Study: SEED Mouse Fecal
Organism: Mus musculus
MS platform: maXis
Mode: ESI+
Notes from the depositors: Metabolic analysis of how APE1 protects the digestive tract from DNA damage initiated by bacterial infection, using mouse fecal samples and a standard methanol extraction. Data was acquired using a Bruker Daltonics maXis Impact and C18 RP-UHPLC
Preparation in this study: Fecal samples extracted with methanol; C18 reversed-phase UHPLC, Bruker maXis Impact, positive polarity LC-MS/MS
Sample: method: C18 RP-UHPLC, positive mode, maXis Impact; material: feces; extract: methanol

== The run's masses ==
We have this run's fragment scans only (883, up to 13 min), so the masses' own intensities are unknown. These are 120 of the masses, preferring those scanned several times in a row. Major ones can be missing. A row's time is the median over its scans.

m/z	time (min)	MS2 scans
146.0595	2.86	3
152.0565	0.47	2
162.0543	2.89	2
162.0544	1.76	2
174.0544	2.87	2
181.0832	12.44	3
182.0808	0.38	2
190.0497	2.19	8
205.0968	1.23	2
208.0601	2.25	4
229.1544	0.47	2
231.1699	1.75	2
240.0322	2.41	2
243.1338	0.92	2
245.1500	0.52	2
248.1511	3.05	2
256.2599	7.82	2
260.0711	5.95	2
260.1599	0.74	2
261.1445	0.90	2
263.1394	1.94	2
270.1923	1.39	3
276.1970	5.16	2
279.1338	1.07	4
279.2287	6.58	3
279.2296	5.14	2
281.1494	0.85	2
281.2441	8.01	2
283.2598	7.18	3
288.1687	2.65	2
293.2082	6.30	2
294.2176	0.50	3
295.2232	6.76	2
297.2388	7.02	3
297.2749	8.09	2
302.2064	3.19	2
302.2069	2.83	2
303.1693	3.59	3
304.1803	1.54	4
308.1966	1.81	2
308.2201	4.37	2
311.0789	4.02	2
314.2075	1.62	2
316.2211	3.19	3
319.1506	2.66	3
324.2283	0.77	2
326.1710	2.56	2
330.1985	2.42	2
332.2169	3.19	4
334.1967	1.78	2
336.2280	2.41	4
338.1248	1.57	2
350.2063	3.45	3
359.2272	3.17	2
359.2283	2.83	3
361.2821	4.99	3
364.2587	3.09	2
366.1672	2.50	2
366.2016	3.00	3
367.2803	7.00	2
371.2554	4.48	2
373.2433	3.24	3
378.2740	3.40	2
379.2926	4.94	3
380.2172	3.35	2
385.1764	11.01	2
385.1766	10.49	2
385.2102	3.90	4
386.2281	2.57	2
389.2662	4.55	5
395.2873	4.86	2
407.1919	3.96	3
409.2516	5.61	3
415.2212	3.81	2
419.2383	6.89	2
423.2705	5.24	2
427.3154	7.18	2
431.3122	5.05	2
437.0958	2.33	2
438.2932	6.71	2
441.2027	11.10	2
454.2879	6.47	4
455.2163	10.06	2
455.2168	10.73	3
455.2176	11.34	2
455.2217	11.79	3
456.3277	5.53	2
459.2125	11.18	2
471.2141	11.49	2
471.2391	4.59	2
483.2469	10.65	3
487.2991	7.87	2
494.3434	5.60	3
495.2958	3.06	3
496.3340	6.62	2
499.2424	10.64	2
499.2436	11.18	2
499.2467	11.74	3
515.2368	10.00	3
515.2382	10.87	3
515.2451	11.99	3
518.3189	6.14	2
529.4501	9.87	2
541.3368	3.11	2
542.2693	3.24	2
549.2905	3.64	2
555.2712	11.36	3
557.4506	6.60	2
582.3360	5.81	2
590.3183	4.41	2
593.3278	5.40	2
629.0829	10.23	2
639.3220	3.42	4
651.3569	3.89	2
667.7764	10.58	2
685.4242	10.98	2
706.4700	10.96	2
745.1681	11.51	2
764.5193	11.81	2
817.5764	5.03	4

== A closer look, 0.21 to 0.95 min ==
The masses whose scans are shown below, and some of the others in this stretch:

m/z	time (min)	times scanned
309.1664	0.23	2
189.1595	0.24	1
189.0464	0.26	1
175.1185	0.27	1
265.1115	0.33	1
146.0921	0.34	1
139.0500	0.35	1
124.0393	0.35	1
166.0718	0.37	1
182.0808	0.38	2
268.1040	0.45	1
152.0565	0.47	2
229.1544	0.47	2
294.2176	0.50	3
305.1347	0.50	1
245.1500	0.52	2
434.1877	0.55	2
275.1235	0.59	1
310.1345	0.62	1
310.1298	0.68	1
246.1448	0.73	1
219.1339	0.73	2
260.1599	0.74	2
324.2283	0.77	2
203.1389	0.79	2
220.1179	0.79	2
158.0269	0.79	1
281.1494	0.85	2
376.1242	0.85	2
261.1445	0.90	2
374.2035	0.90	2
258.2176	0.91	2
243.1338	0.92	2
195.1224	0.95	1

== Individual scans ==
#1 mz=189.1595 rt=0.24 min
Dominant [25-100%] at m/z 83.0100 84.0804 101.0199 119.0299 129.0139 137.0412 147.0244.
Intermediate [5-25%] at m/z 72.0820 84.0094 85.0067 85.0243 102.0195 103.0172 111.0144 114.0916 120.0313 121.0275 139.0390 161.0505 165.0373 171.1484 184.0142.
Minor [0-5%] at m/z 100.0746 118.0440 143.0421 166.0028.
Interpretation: Composition C9H21N2O2+; not identified further. This scan alone may not settle the call. Some main peaks are unassigned, so the spectrum may be mixed.

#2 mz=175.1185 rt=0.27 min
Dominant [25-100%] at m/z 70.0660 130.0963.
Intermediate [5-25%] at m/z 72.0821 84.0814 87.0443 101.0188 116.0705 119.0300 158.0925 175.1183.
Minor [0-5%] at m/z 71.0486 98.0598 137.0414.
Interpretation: Likely Arginine, NC(N)=NCCCC(N)C(=O)O (C6H14N4O2, [M+H]+). Class: Carboxylic acids and derivatives.
Candidates for C6H14N4O2 [M+H]+, with the chance of each: 0.80 Arginine, NC(N)=NCCCC(N)C(=O)O; 0.20 something else
Assigned peaks: 70.0660 C4H8N+; 71.0486 C4H7O+; 72.0821 C4H10N+; 84.0814 C5H10N+ loss of CH5N3O2; 87.0443 C4H7O2+ loss of C2H8N4; 98.0598 C5H8NO+ loss of CH7N3O; 116.0705 C5H10NO2+ from *CCCC(N)C(=O)O; 130.0963 C5H12N3O+ loss of CH3NO; 158.0925 C6H12N3O2+ loss of NH3; 175.1183 precursor

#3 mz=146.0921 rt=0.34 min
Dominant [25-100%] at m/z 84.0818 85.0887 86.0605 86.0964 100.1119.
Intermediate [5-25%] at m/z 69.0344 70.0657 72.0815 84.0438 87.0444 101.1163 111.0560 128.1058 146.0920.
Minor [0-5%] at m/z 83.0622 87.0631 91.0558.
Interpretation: Composition C5H12N3O2+; not identified further.

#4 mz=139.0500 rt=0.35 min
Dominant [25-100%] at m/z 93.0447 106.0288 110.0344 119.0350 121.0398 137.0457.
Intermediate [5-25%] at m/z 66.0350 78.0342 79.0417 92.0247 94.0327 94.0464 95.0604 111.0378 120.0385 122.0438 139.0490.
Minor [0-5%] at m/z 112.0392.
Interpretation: Likely Urocanic acid, O=C(O)C=Cc1cnc[nH]1 (C6H6N2O2, [M+H]+).
Candidates for C6H6N2O2 [M+H]+, with the chance of each: 0.82 Urocanic acid, O=C(O)C=Cc1cnc[nH]1; 0.06 2-(1H-pyrimidin-6-ylidene)acetic acid, O=C(O)C=C1C=CN=CN1; 0.12 something else
Assigned peaks: 66.0350 C4H4N+ loss of C2H3NO2; 78.0342 C5H4N+ loss of CH3NO2; 93.0447 C5H5N2+ loss of CH2O2; 95.0604 C5H7N2+ loss of CO2; 121.0398 C6H5N2O+ loss of H2O

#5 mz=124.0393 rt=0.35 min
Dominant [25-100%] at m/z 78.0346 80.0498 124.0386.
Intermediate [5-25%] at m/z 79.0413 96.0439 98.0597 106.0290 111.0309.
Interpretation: Likely nicotinic acid, O=C(O)c1cccnc1 (C6H5NO2, [M+H]+). Class: Pyridines and derivatives.
Candidates for C6H5NO2 [M+H]+, with the chance of each: 0.80 nicotinic acid, O=C(O)c1cccnc1; 0.20 something else
Assigned peaks: 78.0346 C5H4N+ loss of CH2O2; 80.0498 C5H6N+ loss of CO2; 96.0439 C5H6NO+ loss of CO; 106.0290 C6H4NO+ loss of H2O; 124.0386 precursor

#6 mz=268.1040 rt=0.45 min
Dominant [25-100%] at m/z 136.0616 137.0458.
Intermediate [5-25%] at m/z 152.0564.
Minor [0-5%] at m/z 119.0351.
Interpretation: Tentatively Adenosine, Nc1ncnc2c1ncn2C1OC(CO)C(O)C1O (C10H13N5O4, [M+H]+). Class: Purine nucleosides.
Candidates for C10H13N5O4 [M+H]+, with the chance of each: 0.65 Adenosine, Nc1ncnc2c1ncn2C1OC(CO)C(O)C1O; 0.03 2'-Deoxyguanosine, N=c1nc(O)c2ncn(C3CC(O)C(CO)O3)c2[nH]1; 0.32 something else
Assigned peaks: 136.0616 C5H6N5+; 137.0458 C5H5N4O+; 152.0564 C5H6N5O+

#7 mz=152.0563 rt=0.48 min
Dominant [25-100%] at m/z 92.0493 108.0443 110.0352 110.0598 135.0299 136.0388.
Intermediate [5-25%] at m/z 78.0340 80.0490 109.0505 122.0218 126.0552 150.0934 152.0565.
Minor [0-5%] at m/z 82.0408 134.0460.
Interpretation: Composition C5H6N5O+; not identified further. This scan alone may not settle the call.
Assigned peaks: 110.0352 C4H4N3O+ loss of CH2N2; 134.0460 C5H4N5+ loss of H2O; 135.0299 C5H3N4O+ loss of NH3; 152.0565 precursor

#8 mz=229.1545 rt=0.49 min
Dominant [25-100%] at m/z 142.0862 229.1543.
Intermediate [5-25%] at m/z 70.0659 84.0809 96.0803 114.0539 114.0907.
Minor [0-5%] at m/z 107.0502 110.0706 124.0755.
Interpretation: Tentatively Tmap, CC(C(=O)N1CCCC1C(=O)[O-])[N+](C)(C)C (C11H21N2O3, [M]+).
Candidates, with the chance of each: 0.65 Tmap, CC(C(=O)N1CCCC1C(=O)[O-])[N+](C)(C)C as [M]+; 0.03 C[N+](C)(C)CCC(=O)N1CCCC1C(=O)O as [M]+ (in silico); 0.32 something else
Assigned peaks: 70.0659 C4H8N+; 84.0809 C5H10N+; 96.0803 C6H10N+; 107.0502 C7H7O+; 114.0539 C5H8NO2+; 114.0907 C6H12NO+; 124.0755 C7H10NO+; 142.0862 C7H12NO2+ loss of C4H9NO; 229.1543 precursor

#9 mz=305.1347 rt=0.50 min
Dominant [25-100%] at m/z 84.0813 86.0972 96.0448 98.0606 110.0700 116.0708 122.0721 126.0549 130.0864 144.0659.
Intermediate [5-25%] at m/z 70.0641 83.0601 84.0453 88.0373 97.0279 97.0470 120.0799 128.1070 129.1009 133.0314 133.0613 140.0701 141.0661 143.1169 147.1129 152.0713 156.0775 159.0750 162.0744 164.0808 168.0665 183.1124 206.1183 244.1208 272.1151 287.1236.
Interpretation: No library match. No formula scored well. Precursor loses H2O to 287.1236, C6H10O4 to 159.0750, C6H8O6 to 129.1009. By mass alone: 116.0708 C5H10NO2+, 88.0373 C3H6NO2+, 86.0972 C5H12N+, 84.0813 C5H10N+, 84.0453 C4H6NO+, 70.0641 C4H8N+. Possible markers: 86.0972 (leucine or isoleucine immonium), 84.0813 (lysine or pipecolate immonium), 84.0453 (glutamate or glutamine fragment).

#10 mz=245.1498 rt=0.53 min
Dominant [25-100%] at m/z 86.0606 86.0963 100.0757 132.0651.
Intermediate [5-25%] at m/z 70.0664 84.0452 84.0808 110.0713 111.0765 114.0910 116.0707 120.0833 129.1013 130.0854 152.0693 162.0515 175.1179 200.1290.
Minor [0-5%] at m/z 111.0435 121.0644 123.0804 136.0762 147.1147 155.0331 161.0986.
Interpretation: Best ion formula, uncertain: C11H21N2O4+. Class: Carboxylic acids and derivatives.
Candidates for C11H20N2O4 [M+H]+, with the chance of each: 0.16 isoleucyl-hydroxyproline, CCC(C)C(N)C(=O)N1CC(O)CC1C(=O)O; 0.15 CC(C)CC(N)C(=O)N1CC(O)CC1C(=O)O; 0.69 something else
Assigned peaks: 70.0664 C4H8N+; 84.0452 C4H6NO+; 84.0808 C5H10N+; 86.0606 C4H8NO+; 86.0963 C5H12N+; 100.0757 C5H10NO+; 111.0435 C6H7O2+; 114.0910 C6H12NO+; 116.0707 C5H10NO2+; 121.0644 C8H9O+; 123.0804 C8H11O+; 129.1013 C6H13N2O+; 130.0854 C6H12NO2+; 132.0651 C5H10NO3+; 136.0762 C8H10NO+; 152.0693 C8H10NO2+; 200.1290 C10H18NO3+ loss of CH3NO

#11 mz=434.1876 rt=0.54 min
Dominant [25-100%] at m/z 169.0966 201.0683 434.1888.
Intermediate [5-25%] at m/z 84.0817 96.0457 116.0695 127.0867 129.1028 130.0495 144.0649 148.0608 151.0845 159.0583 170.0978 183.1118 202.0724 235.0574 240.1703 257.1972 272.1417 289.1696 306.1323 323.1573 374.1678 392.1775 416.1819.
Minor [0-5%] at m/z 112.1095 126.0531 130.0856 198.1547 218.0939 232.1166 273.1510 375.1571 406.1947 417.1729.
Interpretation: Likely formula C17H31N5O4S2 ([M+H]+, ion C17H32N5O4S2+). This scan alone may not settle the call.
Assigned peaks: 84.0817 C5H10N+; 96.0457 C5H6NO+; 116.0695 C5H10NO2+; 127.0867 C6H11N2O+; 129.1028 C6H13N2O+; 130.0495 C5H8NO3+; 130.0856 C6H12NO2+; 144.0649 C6H10NO3+; 159.0583 C6H11N2OS+; 169.0966 C8H13N2O2+; 183.1118 C9H15N2O2+; 240.1703 C12H22N3O2+; 257.1972 C12H25N4O2+; 272.1417 C12H22N3O2S+; 273.1510 C14H25O3S+; 289.1696 C12H25N4O2S+; 306.1323 C12H24N3O2S2+; 323.1573 C12H27N4O2S2+; 374.1678 C15H28N5O2S2+ loss of C2H4O2; 392.1775 C15H30N5O3S2+ loss of C2H2O; 406.1947 C16H32N5O3S2+ loss of CO; 434.1888 precursor

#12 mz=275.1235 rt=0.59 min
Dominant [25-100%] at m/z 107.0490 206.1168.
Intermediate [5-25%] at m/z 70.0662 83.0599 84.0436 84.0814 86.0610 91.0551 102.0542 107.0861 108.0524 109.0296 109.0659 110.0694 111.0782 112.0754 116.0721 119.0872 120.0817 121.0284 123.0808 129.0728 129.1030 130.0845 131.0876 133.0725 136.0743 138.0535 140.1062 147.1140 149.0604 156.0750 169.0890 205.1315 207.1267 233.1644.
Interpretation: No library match. No formula scored well. By mass alone: 109.0659 C7H9O+, 107.0861 C8H11+, 102.0542 C4H8NO2+, 86.0610 C4H8NO+, 84.0814 C5H10N+, 70.0662 C4H8N+. Possible markers: 84.0814 (lysine or pipecolate immonium), 70.0662 (proline immonium).

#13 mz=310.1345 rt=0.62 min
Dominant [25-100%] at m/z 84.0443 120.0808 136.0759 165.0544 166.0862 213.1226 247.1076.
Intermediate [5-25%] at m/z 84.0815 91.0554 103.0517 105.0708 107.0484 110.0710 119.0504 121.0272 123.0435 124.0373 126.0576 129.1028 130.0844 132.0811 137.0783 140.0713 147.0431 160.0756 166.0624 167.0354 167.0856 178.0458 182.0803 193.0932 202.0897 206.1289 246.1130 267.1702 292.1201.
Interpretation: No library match. No formula scored well. By mass alone: 120.0808 C8H10N+, 84.0815 C5H10N+. Possible markers: 120.0808 (phenylalanine immonium).

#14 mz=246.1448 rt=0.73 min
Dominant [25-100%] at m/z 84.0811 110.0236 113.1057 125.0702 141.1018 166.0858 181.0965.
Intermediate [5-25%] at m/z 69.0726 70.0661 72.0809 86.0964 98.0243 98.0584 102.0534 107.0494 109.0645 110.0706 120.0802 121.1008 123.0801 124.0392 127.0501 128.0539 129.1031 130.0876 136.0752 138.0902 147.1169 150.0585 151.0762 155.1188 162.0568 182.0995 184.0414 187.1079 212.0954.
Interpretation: Tentatively Asn-Leu, CC(C)CC(NC(=O)C(N)CC(N)=O)C(=O)O or a related isomer (C10H19N3O4, [M+H]+). Class: Carboxylic acids and derivatives.
Assigned peaks: 70.0661 C4H8N+; 72.0809 C4H10N+; 84.0811 C5H10N+; 86.0964 C5H12N+; 98.0243 C4H4NO2+; 98.0584 C5H8NO+; 102.0534 C4H8NO2+; 107.0494 C7H7O+; 109.0645 C7H9O+; 110.0236 C5H4NO2+; 110.0706 C5H8N3+; 113.1057 C6H13N2+; 120.0802 C8H10N+; 121.1008 C9H13+; 123.0801 C8H11O+; 124.0392 C6H6NO2+; 125.0702 C6H9N2O+; 127.0501 C5H7N2O2+; 129.1031 C6H13N2O+; 130.0876 C6H12NO2+; 136.0752 C8H10NO+; 138.0902 C8H12NO+; 141.1018 C7H13N2O+; 151.0762 C9H11O2+; 155.1188 C8H15N2O+ loss of C2H5NO3; 166.0858 C9H12NO2+; 181.0965 C9H13N2O2+; 187.1079 C8H15N2O3+ loss of C2H5NO

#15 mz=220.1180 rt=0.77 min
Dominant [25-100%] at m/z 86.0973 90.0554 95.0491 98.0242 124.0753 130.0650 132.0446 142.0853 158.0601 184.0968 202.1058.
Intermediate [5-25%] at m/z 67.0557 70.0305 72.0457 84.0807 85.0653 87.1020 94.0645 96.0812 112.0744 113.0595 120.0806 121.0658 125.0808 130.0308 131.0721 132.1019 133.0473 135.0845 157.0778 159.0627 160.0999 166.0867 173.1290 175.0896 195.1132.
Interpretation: Likely pantothenic acid, CC(C)(CO)C(O)C(=O)NCCC(=O)O (C9H17NO5, [M+H]+).
Candidates for C9H17NO5 [M+H]+, with the chance of each: 0.80 pantothenic acid, CC(C)(CO)C(O)C(=O)NCCC(=O)O; 0.03 3-[(3,5-dihydroxy-3-methylpentanoyl)amino]propanoic acid, CC(O)(CCO)CC(=O)NCCC(=O)O; 0.17 something else
Assigned peaks: 67.0557 C5H7+; 72.0457 C3H6NO+; 84.0807 C5H10N+; 85.0653 C5H9O+; 86.0973 C5H12N+; 90.0554 C3H8NO2+; 94.0645 C6H8N+; 95.0491 C6H7O+; 96.0812 C6H10N+; 98.0242 C4H4NO2+; 112.0744 C6H10NO+; 113.0595 C6H9O2+; 120.0806 C8H10N+; 121.0658 C8H9O+; 124.0753 C7H10NO+; 130.0650 C9H8N+; 132.0446 C8H6NO+; 132.1019 C6H14NO2+ loss of C3H4O3; 142.0853 C7H12NO2+ loss of C2H6O3; 166.0867 C9H12NO2+ loss of 3 H2O; 184.0968 C9H14NO3+ loss of 2 H2O; 202.1058 C9H16NO4+ loss of H2O

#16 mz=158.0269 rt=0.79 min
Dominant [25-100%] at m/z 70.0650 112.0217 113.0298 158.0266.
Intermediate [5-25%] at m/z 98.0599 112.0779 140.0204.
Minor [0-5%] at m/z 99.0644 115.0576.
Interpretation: Likely Cc1ncsc1CC(=O)O (C6H7NO2S, [M+H]+).
Candidates for C6H7NO2S [M+H]+, with the chance of each: 0.72 Cc1ncsc1CC(=O)O; 0.28 something else
Assigned peaks: 70.0650 C4H8N+ loss of C2O2S; 98.0599 C5H8NO+ loss of COS; 112.0217 C5H6NS+ loss of CH2O2; 158.0266 precursor

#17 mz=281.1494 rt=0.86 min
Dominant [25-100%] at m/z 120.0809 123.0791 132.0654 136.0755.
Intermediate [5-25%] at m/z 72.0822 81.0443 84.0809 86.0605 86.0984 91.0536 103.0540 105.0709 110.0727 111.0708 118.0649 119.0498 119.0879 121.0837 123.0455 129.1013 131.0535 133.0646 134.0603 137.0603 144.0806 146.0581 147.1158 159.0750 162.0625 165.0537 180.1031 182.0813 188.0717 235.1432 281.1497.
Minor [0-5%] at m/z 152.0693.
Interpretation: Likely formula C14H20N2O4 ([M+H]+, ion C14H21N2O4+). Class: Carboxylic acids and derivatives.
Assigned peaks: 72.0822 C4H10N+; 81.0443 C4H5N2+; 84.0809 C5H10N+; 86.0605 C4H8NO+; 91.0536 C7H7+; 103.0540 C8H7+; 105.0709 C8H9+; 118.0649 C8H8N+; 119.0498 C8H7O+; 120.0809 C8H10N+; 123.0791 C8H11O+; 129.1013 C6H13N2O+; 132.0654 C5H10NO3+; 133.0646 C9H9O+; 134.0603 C8H8NO+; 136.0755 C8H10NO+; 137.0603 C8H9O2+; 144.0806 C10H10N+; 146.0581 C9H8NO+; 147.1158 C11H15+; 152.0693 C8H10NO2+; 159.0750 C6H11N2O3+; 165.0537 C9H9O3+; 180.1031 C10H14NO2+; 182.0813 C9H12NO3+ loss of C5H9NO; 188.0717 C11H10NO2+; 235.1432 C13H19N2O2+ loss of CH2O2; 281.1497 precursor

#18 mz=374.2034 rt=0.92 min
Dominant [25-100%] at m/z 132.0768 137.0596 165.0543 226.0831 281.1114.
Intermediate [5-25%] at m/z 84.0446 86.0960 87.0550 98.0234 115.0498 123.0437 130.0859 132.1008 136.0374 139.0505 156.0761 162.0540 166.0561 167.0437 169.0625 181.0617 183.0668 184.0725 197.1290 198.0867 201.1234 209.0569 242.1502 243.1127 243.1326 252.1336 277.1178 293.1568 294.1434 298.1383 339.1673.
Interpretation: Likely formula C15H27N5O6 ([M+H]+, ion C15H28N5O6+). This scan alone may not settle the call.
Candidates for C15H27N5O6 [M+H]+, with the chance of each: 0.15 Asn-Gln-Ile, CCC(C)C(NC(=O)C(CCC(N)=O)NC(=O)C(N)CC(N)=O)C(=O)O; 0.08 Asn-Gln-Leu, CC(C)CC(NC(=O)C(CCC(N)=O)NC(=O)C(N)CC(N)=O)C(=O)O; 0.77 something else
Assigned peaks: 84.0446 C4H6NO+; 86.0960 C5H12N+; 87.0550 C3H7N2O+; 98.0234 C4H4NO2+; 115.0498 C4H7N2O2+; 123.0437 C7H7O2+; 130.0859 C6H12NO2+; 132.0768 C4H10N3O2+; 132.1008 C6H14NO2+; 137.0596 C8H9O2+; 139.0505 C6H7N2O2+; 156.0761 C6H10N3O2+; 162.0540 C9H8NO2+; 165.0543 C9H9O3+; 167.0437 C7H7N2O3+; 181.0617 C8H9N2O3+; 183.0668 C10H7N4+; 197.1290 C10H17N2O2+; 198.0867 C8H12N3O3+; 201.1234 C9H17N2O3+; 242.1502 C11H20N3O3+; 243.1127 C14H15N2O2+; 243.1326 C11H19N2O4+; 252.1336 C12H18N3O3+; 277.1178 C14H17N2O4+; 281.1114 C13H17N2O5+; 294.1434 C14H20N3O4+; 298.1383 C13H20N3O5+ loss of C2H8N2O; 339.1673 C15H23N4O5+ loss of H2O + NH3

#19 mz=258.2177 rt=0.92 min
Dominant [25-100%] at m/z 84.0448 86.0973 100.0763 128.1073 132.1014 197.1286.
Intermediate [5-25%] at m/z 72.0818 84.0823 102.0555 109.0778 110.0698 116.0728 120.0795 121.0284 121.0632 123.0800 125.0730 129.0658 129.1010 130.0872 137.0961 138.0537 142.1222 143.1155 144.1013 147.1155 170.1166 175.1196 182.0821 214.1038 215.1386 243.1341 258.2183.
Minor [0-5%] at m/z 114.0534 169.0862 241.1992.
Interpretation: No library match. Candidate ion formulas, none certain: C13H28N3O2+ 0.61. Top candidate: [M+H]+ of C13H27N3O2. Assuming C13H28N3O2+: peaks explained: 170.1166 C9H16NO2+, 147.1155 C11H15+, 144.1013 C7H14NO2+, 143.1155 C7H15N2O+, 142.1222 C8H16NO+, 138.0537 C7H8NO2+, 137.0961 C9H13O+, 132.1014 C6H14NO2+, 130.0872 C6H12NO2+, 129.1010 C6H13N2O+, 129.0658 C5H9N2O2+, 128.1073 C7H14NO+, 123.0800 C8H11O+, 121.0632 C8H9O+, 121.0284 C7H5O2+, 120.0795 C8H10N+, 114.0534 C5H8NO2+, 110.0698 C5H8N3+, 102.0555 C4H8NO2+, 100.0763 C5H10NO+, 86.0973 C5H12N+, 84.0823 C5H10N+, 84.0448 C4H6NO+, 72.0818 C4H10N+.

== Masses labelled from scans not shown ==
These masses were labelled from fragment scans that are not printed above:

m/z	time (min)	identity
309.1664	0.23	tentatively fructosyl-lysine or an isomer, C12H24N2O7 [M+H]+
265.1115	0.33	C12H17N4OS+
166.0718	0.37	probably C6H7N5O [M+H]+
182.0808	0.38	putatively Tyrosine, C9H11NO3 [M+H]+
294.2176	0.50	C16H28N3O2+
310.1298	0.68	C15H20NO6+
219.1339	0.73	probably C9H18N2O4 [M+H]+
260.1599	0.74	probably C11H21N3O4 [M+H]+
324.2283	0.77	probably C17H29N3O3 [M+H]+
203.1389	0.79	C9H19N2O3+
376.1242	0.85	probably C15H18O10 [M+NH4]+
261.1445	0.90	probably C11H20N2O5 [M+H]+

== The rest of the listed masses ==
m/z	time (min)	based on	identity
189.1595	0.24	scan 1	probably C9H21N2O2+ (the spectrum may be mixed)
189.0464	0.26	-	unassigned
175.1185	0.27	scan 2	likely Arginine, C6H14N4O2 [M+H]+
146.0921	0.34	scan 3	probably C5H12N3O2+
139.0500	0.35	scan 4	likely Urocanic acid, C6H6N2O2 [M+H]+
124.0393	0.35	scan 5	likely nicotinic acid, C6H5NO2 [M+H]+
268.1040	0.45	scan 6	tentatively Adenosine, C10H13N5O4 [M+H]+
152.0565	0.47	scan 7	probably C5H6N5O+
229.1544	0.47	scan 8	tentatively Tmap, C11H21N2O3 [M]+
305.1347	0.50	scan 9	unassigned
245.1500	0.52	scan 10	tentatively C11H21N2O4+
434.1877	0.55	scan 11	probably C17H31N5O4S2 [M+H]+
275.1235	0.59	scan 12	unassigned
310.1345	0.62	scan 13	unassigned
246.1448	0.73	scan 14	tentatively Asn-Leu or an isomer, C10H19N3O4 [M+H]+
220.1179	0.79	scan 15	likely pantothenic acid, C9H17NO5 [M+H]+
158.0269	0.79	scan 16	likely Cc1ncsc1CC(=O)O, C6H7NO2S [M+H]+
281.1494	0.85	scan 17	probably C14H20N2O4 [M+H]+
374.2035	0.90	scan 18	probably C15H27N5O6 [M+H]+
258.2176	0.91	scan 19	unassigned
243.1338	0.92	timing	probably [M+H-H2O]+ of the molecule that gives 261.1445 (C11H20N2O5)
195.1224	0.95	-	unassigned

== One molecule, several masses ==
- At 0.90 min, 2 masses probably come from one molecule, C11H20N2O5: 261.1445 [M+H]+ and 243.1338 [M+H-H2O]+.